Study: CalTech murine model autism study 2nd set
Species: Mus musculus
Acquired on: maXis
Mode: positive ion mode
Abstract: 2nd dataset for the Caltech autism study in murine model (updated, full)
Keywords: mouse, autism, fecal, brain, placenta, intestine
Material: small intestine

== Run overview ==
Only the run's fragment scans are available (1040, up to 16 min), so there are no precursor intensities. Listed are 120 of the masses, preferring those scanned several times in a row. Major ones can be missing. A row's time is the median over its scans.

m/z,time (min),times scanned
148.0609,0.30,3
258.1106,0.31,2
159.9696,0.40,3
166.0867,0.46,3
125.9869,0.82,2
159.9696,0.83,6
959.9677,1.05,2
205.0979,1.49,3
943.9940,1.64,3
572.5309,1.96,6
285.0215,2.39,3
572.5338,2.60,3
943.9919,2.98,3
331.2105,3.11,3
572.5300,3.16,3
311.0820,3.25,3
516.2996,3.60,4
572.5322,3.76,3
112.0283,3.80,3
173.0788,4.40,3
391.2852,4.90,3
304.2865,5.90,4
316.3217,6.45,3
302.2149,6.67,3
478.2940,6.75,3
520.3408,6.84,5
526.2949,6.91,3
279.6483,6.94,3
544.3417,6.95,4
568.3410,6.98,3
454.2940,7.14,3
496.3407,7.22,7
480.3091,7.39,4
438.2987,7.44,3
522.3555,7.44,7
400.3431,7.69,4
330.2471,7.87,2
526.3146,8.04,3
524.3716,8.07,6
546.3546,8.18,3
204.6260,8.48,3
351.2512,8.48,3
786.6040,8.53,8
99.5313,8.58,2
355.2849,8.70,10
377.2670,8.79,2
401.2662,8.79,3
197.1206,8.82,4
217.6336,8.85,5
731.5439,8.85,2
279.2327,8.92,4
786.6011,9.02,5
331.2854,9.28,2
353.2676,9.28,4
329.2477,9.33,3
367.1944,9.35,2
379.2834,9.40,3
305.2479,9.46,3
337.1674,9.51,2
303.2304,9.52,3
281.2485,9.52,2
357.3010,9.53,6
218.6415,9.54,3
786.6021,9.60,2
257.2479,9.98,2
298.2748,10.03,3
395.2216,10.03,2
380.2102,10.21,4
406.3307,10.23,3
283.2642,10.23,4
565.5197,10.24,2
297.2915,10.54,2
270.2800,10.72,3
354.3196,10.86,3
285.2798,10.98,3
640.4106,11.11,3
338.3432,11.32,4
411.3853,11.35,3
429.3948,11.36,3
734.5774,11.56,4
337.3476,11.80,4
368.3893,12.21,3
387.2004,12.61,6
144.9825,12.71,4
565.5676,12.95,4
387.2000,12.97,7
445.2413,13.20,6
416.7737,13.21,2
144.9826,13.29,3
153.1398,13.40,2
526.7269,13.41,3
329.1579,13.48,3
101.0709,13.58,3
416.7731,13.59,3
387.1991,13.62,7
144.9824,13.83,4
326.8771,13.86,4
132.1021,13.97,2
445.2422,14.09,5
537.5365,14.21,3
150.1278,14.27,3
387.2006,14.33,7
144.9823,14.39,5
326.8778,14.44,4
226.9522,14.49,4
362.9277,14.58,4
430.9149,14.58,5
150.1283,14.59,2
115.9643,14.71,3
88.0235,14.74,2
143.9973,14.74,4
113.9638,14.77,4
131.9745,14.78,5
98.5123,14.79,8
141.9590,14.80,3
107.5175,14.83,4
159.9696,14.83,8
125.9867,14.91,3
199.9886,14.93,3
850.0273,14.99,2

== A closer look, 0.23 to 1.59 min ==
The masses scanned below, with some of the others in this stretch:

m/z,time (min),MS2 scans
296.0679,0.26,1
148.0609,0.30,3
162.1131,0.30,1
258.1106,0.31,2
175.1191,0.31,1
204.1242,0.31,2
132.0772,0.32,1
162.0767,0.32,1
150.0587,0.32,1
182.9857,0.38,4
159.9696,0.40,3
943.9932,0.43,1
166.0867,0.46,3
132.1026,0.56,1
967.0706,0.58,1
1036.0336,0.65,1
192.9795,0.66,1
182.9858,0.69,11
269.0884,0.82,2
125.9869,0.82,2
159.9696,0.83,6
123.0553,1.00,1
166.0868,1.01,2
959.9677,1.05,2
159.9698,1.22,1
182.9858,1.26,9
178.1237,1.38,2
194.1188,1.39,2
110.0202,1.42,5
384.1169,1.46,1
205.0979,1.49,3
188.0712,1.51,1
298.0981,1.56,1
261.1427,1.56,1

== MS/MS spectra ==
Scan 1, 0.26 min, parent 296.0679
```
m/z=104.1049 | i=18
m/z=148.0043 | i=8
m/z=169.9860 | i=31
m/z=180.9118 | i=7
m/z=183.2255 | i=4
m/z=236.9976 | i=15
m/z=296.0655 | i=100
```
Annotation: Best ion formula, uncertain: C8H20KNO6P+. A better scan would help confirm this.

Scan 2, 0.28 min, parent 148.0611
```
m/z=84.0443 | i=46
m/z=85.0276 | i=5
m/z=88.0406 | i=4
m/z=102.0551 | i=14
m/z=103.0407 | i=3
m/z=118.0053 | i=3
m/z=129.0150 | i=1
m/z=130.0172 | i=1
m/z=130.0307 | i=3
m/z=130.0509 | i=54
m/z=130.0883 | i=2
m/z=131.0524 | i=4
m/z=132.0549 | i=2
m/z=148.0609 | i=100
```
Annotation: glutamic acid, NC(CCC(=O)O)C(=O)O; C5H9NO4, [M+H]+. No standard was run. Likely class: Carboxylic acids and derivatives.
Peaks:
148.0609 C5H10NO4+ (precursor)
130.0509 C5H8NO3+ (H2O lost)
102.0551 C4H8NO2+ (CH2O2 lost)
88.0406 C3H6NO2+ (C2H4O2 lost)
85.0276 C4H5O2+ (CH5NO2 lost)
84.0443 C4H6NO+ (CH2O2 + H2O lost)
Structure candidates for C5H9NO4 [M+H]+, most likely first:
glutamic acid, NC(CCC(=O)O)C(=O)O: 0.91
something else: 0.09

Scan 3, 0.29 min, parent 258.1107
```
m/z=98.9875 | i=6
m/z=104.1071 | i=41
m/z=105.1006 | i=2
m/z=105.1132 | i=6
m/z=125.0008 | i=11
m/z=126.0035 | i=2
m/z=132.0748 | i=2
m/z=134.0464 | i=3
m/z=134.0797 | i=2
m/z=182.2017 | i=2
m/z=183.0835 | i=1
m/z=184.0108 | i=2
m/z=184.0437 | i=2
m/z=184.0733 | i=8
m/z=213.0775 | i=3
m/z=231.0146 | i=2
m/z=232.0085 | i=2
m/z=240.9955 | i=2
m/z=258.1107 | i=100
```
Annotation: Composition C8H21NO6P+; not identified further.
Peaks:
258.1107 C8H21NO6P+ (precursor)
184.0733 C5H15NO4P+ (C3H6O2 lost)
125.0008 C2H6O4P+
104.1071 C5H14NO+

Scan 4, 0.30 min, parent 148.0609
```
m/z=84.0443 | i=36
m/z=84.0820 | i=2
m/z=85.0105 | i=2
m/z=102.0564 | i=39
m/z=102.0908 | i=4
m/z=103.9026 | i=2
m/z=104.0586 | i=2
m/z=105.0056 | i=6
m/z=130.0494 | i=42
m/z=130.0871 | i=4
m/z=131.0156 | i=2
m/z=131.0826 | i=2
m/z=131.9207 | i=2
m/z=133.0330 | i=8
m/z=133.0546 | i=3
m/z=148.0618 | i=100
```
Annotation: [M+H]+ of C5H9NO4; best candidate, uncertain: glutamic acid, NC(CCC(=O)O)C(=O)O. A better scan would help confirm this.
Peaks:
148.0618 C5H10NO4+ (precursor)
130.0494 C5H8NO3+ (H2O lost)
84.0443 C4H6NO+ (CH2O2 + H2O lost)
Structure candidates for C5H9NO4 [M+H]+, most likely first:
glutamic acid, NC(CCC(=O)O)C(=O)O: 0.59
something else: 0.41

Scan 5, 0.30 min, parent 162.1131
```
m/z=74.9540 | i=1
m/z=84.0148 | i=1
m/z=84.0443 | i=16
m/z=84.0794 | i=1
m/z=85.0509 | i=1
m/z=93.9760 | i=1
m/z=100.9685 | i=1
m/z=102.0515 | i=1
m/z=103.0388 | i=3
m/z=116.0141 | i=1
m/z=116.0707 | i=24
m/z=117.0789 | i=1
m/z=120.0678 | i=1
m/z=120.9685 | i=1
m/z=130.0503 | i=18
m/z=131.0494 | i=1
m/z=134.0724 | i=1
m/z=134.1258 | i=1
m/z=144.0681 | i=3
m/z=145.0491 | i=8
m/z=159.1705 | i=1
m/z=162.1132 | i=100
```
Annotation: Mass differences fit C2H6O to 116.0707, C3H9N to 103.0388. No formula scored well. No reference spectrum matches.

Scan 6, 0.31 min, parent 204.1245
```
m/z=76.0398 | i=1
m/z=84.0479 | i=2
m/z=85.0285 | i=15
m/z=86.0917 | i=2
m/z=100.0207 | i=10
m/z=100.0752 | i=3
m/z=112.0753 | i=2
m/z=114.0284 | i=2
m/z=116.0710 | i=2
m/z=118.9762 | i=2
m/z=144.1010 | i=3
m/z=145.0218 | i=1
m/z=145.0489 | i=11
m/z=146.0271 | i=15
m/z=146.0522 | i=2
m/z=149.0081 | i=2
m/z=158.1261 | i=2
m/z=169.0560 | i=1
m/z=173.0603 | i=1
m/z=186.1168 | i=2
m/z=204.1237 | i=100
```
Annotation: Composition C9H18NO4+; not identified further.

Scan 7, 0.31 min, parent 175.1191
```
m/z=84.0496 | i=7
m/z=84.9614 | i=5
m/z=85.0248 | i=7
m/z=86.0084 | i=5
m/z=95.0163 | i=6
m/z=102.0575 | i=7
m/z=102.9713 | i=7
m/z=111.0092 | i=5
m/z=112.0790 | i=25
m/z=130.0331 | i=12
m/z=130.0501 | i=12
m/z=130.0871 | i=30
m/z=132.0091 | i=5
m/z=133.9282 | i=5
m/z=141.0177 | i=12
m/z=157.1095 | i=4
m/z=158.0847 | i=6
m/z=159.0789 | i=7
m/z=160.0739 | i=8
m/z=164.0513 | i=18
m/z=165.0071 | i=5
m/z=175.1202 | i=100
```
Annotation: Best ion formula, uncertain: C6H15N4O2+. A better scan would help confirm this.

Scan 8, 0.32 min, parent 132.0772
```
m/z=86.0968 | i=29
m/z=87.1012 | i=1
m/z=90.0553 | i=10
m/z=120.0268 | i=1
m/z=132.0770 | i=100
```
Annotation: Composition C4H10N3O2+; not identified further.

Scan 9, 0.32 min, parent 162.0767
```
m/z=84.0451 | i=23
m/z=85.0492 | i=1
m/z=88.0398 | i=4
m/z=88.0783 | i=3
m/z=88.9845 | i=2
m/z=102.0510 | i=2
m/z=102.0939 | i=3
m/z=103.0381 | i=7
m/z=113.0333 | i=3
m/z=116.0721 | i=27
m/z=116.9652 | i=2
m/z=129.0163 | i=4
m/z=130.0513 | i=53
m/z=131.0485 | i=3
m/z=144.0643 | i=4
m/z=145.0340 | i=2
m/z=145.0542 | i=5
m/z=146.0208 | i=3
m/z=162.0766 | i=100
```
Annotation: Ion C6H12NO4+, likely [M+H]+ of C6H11NO4; structure open. Likely class: Carboxylic acids and derivatives. A better scan would help confirm this.
Peaks:
162.0766 C6H12NO4+ (precursor)
130.0513 C5H8NO3+ (CH4O lost)
116.0721 C5H10NO2+ (CH2O2 lost)
103.0381 C4H7O3+ (C2H5NO lost)
88.0398 C3H6NO2+ (C3H6O2 lost)
84.0451 C4H6NO+ (C2H6O3 lost)
Structure candidates for C6H11NO4 [M+H]+, most likely first:
Glutamic acid gamma methyl ester, COC(=O)CCC(N)C(=O)O: 0.28
something else: 0.72

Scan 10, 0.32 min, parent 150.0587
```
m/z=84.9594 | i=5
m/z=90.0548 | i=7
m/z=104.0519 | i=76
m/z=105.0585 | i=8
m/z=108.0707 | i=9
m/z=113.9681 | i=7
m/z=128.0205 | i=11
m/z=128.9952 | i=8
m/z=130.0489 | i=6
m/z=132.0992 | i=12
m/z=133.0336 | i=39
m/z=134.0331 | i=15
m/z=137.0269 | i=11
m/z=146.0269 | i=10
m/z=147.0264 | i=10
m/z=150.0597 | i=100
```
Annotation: Composition C5H12NO2S+; not identified further. A better scan would help confirm this.

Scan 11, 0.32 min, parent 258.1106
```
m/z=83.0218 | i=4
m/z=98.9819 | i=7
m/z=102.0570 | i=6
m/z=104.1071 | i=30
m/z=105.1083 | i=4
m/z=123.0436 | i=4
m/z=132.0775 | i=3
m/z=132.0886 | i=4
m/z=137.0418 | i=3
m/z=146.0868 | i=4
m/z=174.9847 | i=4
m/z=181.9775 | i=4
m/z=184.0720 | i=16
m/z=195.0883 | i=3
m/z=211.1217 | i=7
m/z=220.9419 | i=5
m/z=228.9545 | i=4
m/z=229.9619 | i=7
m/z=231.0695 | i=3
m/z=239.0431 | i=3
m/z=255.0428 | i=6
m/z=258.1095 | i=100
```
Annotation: Best ion formula, uncertain: C8H21NO6P+.

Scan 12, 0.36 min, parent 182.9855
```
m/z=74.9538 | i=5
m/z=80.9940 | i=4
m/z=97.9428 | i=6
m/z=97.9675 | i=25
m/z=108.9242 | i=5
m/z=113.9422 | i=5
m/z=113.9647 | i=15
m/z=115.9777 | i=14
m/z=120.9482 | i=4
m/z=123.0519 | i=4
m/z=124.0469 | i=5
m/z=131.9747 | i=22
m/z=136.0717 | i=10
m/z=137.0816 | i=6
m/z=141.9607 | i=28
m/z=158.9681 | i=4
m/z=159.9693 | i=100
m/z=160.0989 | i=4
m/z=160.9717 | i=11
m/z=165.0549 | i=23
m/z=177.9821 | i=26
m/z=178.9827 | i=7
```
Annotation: Reads as inorganic or metal-containing ion.

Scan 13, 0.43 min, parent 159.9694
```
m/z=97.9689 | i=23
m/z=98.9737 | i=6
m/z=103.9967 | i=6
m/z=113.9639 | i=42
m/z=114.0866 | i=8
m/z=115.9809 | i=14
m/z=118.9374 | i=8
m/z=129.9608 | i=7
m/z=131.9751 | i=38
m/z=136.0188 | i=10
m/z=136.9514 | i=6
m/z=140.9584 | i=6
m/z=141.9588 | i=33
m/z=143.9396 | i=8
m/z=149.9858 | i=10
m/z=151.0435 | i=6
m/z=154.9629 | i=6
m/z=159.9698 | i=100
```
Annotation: Reads as inorganic or metal-containing ion.

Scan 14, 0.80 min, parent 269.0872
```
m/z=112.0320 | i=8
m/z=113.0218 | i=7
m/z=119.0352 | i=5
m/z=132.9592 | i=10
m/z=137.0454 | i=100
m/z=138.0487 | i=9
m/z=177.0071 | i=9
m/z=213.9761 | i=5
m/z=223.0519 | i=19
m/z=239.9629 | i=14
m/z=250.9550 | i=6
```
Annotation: Ion C10H13N4O5+, likely [M+H]+ of C10H12N4O5; structure open.
Peaks:
137.0454 C5H5N4O+

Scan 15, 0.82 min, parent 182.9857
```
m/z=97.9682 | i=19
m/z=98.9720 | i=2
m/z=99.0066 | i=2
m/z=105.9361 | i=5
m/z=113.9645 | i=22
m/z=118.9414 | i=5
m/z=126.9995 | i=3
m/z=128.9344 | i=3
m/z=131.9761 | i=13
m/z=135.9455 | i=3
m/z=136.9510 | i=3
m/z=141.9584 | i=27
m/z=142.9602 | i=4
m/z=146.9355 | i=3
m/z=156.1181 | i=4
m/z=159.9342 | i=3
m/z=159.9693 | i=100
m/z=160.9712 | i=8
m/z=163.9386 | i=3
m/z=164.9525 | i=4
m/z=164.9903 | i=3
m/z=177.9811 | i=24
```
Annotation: Reads as inorganic or metal-containing ion.

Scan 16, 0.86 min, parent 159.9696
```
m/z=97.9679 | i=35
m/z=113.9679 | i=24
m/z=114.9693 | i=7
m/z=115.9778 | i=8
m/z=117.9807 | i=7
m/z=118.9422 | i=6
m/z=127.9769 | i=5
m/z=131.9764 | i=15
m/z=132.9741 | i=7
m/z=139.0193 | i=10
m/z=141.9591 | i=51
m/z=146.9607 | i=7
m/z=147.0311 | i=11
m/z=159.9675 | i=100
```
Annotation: Reads as inorganic or metal-containing ion.

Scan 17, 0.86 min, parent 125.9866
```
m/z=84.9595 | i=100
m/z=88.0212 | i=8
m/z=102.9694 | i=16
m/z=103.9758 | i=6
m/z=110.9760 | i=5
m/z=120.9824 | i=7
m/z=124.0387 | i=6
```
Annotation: Likely calcium adduct ion: CaC3H4NO2+.

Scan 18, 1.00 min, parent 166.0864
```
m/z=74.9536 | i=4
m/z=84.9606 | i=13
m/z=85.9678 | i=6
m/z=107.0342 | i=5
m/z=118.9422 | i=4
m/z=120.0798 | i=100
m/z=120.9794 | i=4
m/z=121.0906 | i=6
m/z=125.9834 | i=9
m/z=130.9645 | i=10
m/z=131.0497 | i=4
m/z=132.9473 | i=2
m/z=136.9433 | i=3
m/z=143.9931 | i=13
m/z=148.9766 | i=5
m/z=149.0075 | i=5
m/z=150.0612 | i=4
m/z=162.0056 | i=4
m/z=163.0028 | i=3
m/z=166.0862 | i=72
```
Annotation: Phenylalanine, NC(Cc1ccccc1)C(=O)O; C9H11NO2, [M+H]+. No standard was run. Likely class: Carboxylic acids and derivatives. A better scan would help confirm this.
Peaks:
166.0862 C9H12NO2+ (precursor)
120.0798 C8H10N+ phenylalanine immonium
Structure candidates for C9H11NO2 [M+H]+, most likely first:
Phenylalanine, NC(Cc1ccccc1)C(=O)O: 0.90
something else: 0.10

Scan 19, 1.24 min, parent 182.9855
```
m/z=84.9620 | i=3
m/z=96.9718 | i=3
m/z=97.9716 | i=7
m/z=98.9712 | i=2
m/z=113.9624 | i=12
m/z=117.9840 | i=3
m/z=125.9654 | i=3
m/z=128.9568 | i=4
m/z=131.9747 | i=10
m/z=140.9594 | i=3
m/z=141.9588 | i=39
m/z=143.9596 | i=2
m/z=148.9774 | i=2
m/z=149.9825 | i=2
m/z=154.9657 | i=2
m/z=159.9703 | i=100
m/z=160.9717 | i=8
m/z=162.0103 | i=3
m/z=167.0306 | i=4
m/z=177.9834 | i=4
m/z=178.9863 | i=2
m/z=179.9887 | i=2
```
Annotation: Reads as inorganic or metal-containing ion.

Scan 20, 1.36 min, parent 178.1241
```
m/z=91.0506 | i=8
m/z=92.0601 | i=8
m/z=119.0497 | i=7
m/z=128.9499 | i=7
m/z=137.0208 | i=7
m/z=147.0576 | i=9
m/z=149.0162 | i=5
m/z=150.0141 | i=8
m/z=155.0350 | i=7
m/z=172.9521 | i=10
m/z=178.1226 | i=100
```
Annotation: Best ion formula, uncertain: C11H16NO+. A better scan would help confirm this.

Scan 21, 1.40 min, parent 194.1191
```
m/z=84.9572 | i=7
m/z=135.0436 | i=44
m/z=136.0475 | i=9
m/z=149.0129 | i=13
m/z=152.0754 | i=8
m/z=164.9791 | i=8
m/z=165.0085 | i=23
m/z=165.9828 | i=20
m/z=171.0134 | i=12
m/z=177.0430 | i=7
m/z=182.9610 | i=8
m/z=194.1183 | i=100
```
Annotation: Best ion formula, uncertain: C11H16NO2+. A better scan would help confirm this.

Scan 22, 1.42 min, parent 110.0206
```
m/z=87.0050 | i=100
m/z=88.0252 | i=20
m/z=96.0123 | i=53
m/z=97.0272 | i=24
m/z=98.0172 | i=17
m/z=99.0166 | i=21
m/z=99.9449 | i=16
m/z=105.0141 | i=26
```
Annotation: Reads as inorganic or metal-containing ion. A better scan would help confirm this.

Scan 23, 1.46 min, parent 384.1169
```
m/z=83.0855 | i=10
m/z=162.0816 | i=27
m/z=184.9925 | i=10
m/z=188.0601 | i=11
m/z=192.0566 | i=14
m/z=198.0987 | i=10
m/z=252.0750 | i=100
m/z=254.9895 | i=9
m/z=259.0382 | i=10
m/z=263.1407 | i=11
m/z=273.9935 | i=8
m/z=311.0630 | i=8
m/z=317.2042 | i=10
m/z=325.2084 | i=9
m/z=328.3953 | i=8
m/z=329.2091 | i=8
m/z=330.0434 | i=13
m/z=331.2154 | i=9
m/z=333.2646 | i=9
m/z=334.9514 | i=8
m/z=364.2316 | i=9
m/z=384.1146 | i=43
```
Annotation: [M+H]+ of C14H17N5O8; best candidate, uncertain: S-N6-succinyladenosine, O=C(O)CC(Nc1ncnc2c1ncn2C1OC(CO)C(O)C1O)C(=O)O. Likely class: Purine nucleosides.
Peaks:
384.1146 C14H18N5O8+ (precursor)
311.0630 C11H11N4O7+ (C3H7NO lost)
83.0855 C6H11+
Structure candidates for C14H17N5O8 [M+H]+, most likely first:
S-N6-succinyladenosine, O=C(O)CC(Nc1ncnc2c1ncn2C1OC(CO)C(O)C1O)C(=O)O: 0.56
something else: 0.44

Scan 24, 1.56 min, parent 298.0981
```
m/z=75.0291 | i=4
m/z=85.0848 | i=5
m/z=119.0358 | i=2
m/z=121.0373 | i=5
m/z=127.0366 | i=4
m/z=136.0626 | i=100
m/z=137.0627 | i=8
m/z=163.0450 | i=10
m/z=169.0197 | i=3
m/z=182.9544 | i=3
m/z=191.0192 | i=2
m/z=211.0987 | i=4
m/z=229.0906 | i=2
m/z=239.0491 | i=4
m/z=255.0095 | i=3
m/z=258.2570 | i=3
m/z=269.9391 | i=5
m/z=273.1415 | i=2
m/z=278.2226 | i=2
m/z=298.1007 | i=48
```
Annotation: Tentatively 5'-methylthioadenosine, CSCC1OC(n2cnc3c(N)ncnc32)C(O)C1O or a related isomer (C11H15N5O3S, [M+H]+).
Peaks:
298.1007 C11H16N5O3S+ (precursor)
163.0450 C9H9NS+•
137.0627 C5H13O2S+
136.0626 C5H6N5+
Structure candidates for C11H15N5O3S [M+H]+, most likely first:
5'-methylthioadenosine, CSCC1OC(n2cnc3c(N)ncnc32)C(O)C1O: 0.37
something else: 0.63

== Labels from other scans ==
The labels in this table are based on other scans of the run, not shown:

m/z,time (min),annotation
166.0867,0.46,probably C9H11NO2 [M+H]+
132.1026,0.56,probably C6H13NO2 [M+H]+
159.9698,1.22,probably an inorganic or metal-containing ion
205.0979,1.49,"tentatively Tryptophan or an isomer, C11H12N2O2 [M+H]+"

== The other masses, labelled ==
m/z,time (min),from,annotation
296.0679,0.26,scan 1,tentatively C8H20KNO6P+
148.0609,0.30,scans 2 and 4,"glutamic acid, C5H9NO4 [M+H]+"
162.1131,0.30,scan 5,no label
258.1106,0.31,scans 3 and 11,C8H21NO6P+
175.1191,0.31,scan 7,tentatively C6H15N4O2+
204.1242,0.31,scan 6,probably C9H18NO4+
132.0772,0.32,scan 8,probably C4H10N3O2+
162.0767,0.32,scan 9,probably C6H11NO4 [M+H]+
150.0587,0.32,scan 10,probably C5H12NO2S+
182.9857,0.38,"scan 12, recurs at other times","probably an inorganic or metal-containing ion (perhaps background, or a peak's tail)"
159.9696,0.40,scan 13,probably an inorganic or metal-containing ion
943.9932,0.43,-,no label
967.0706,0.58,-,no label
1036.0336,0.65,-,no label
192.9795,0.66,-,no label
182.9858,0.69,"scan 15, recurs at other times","probably an inorganic or metal-containing ion (perhaps background, or a peak's tail)"
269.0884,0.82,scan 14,probably C10H12N4O5 [M+H]+
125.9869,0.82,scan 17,probably a calcium adduct ion
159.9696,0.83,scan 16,probably an inorganic or metal-containing ion
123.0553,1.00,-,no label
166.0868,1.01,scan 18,"likely Phenylalanine, C9H11NO2 [M+H]+"
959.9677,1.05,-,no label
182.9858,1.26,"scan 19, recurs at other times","probably an inorganic or metal-containing ion (perhaps background, or a peak's tail)"
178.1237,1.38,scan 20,tentatively C11H16NO+
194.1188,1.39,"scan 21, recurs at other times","tentatively C11H16NO2+ (perhaps background, or a peak's tail)"
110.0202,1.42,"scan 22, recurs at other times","probably an inorganic or metal-containing ion (perhaps background, or a peak's tail)"
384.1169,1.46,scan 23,"tentatively S-N6-succinyladenosine, C14H17N5O8 [M+H]+"
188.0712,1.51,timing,probably [M+H-NH3]+ of the molecule that gives 205.0979 (tentatively Tryptophan or an isomer)
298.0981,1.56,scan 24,"tentatively 5'-methylthioadenosine or an isomer, C11H15N5O3S [M+H]+"
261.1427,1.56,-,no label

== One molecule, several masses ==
- At 1.49 min, 2 masses probably come from one molecule, tentatively Tryptophan or an isomer (C11H12N2O2): 205.0979 [M+H]+ and 188.0712 [M+H-NH3]+.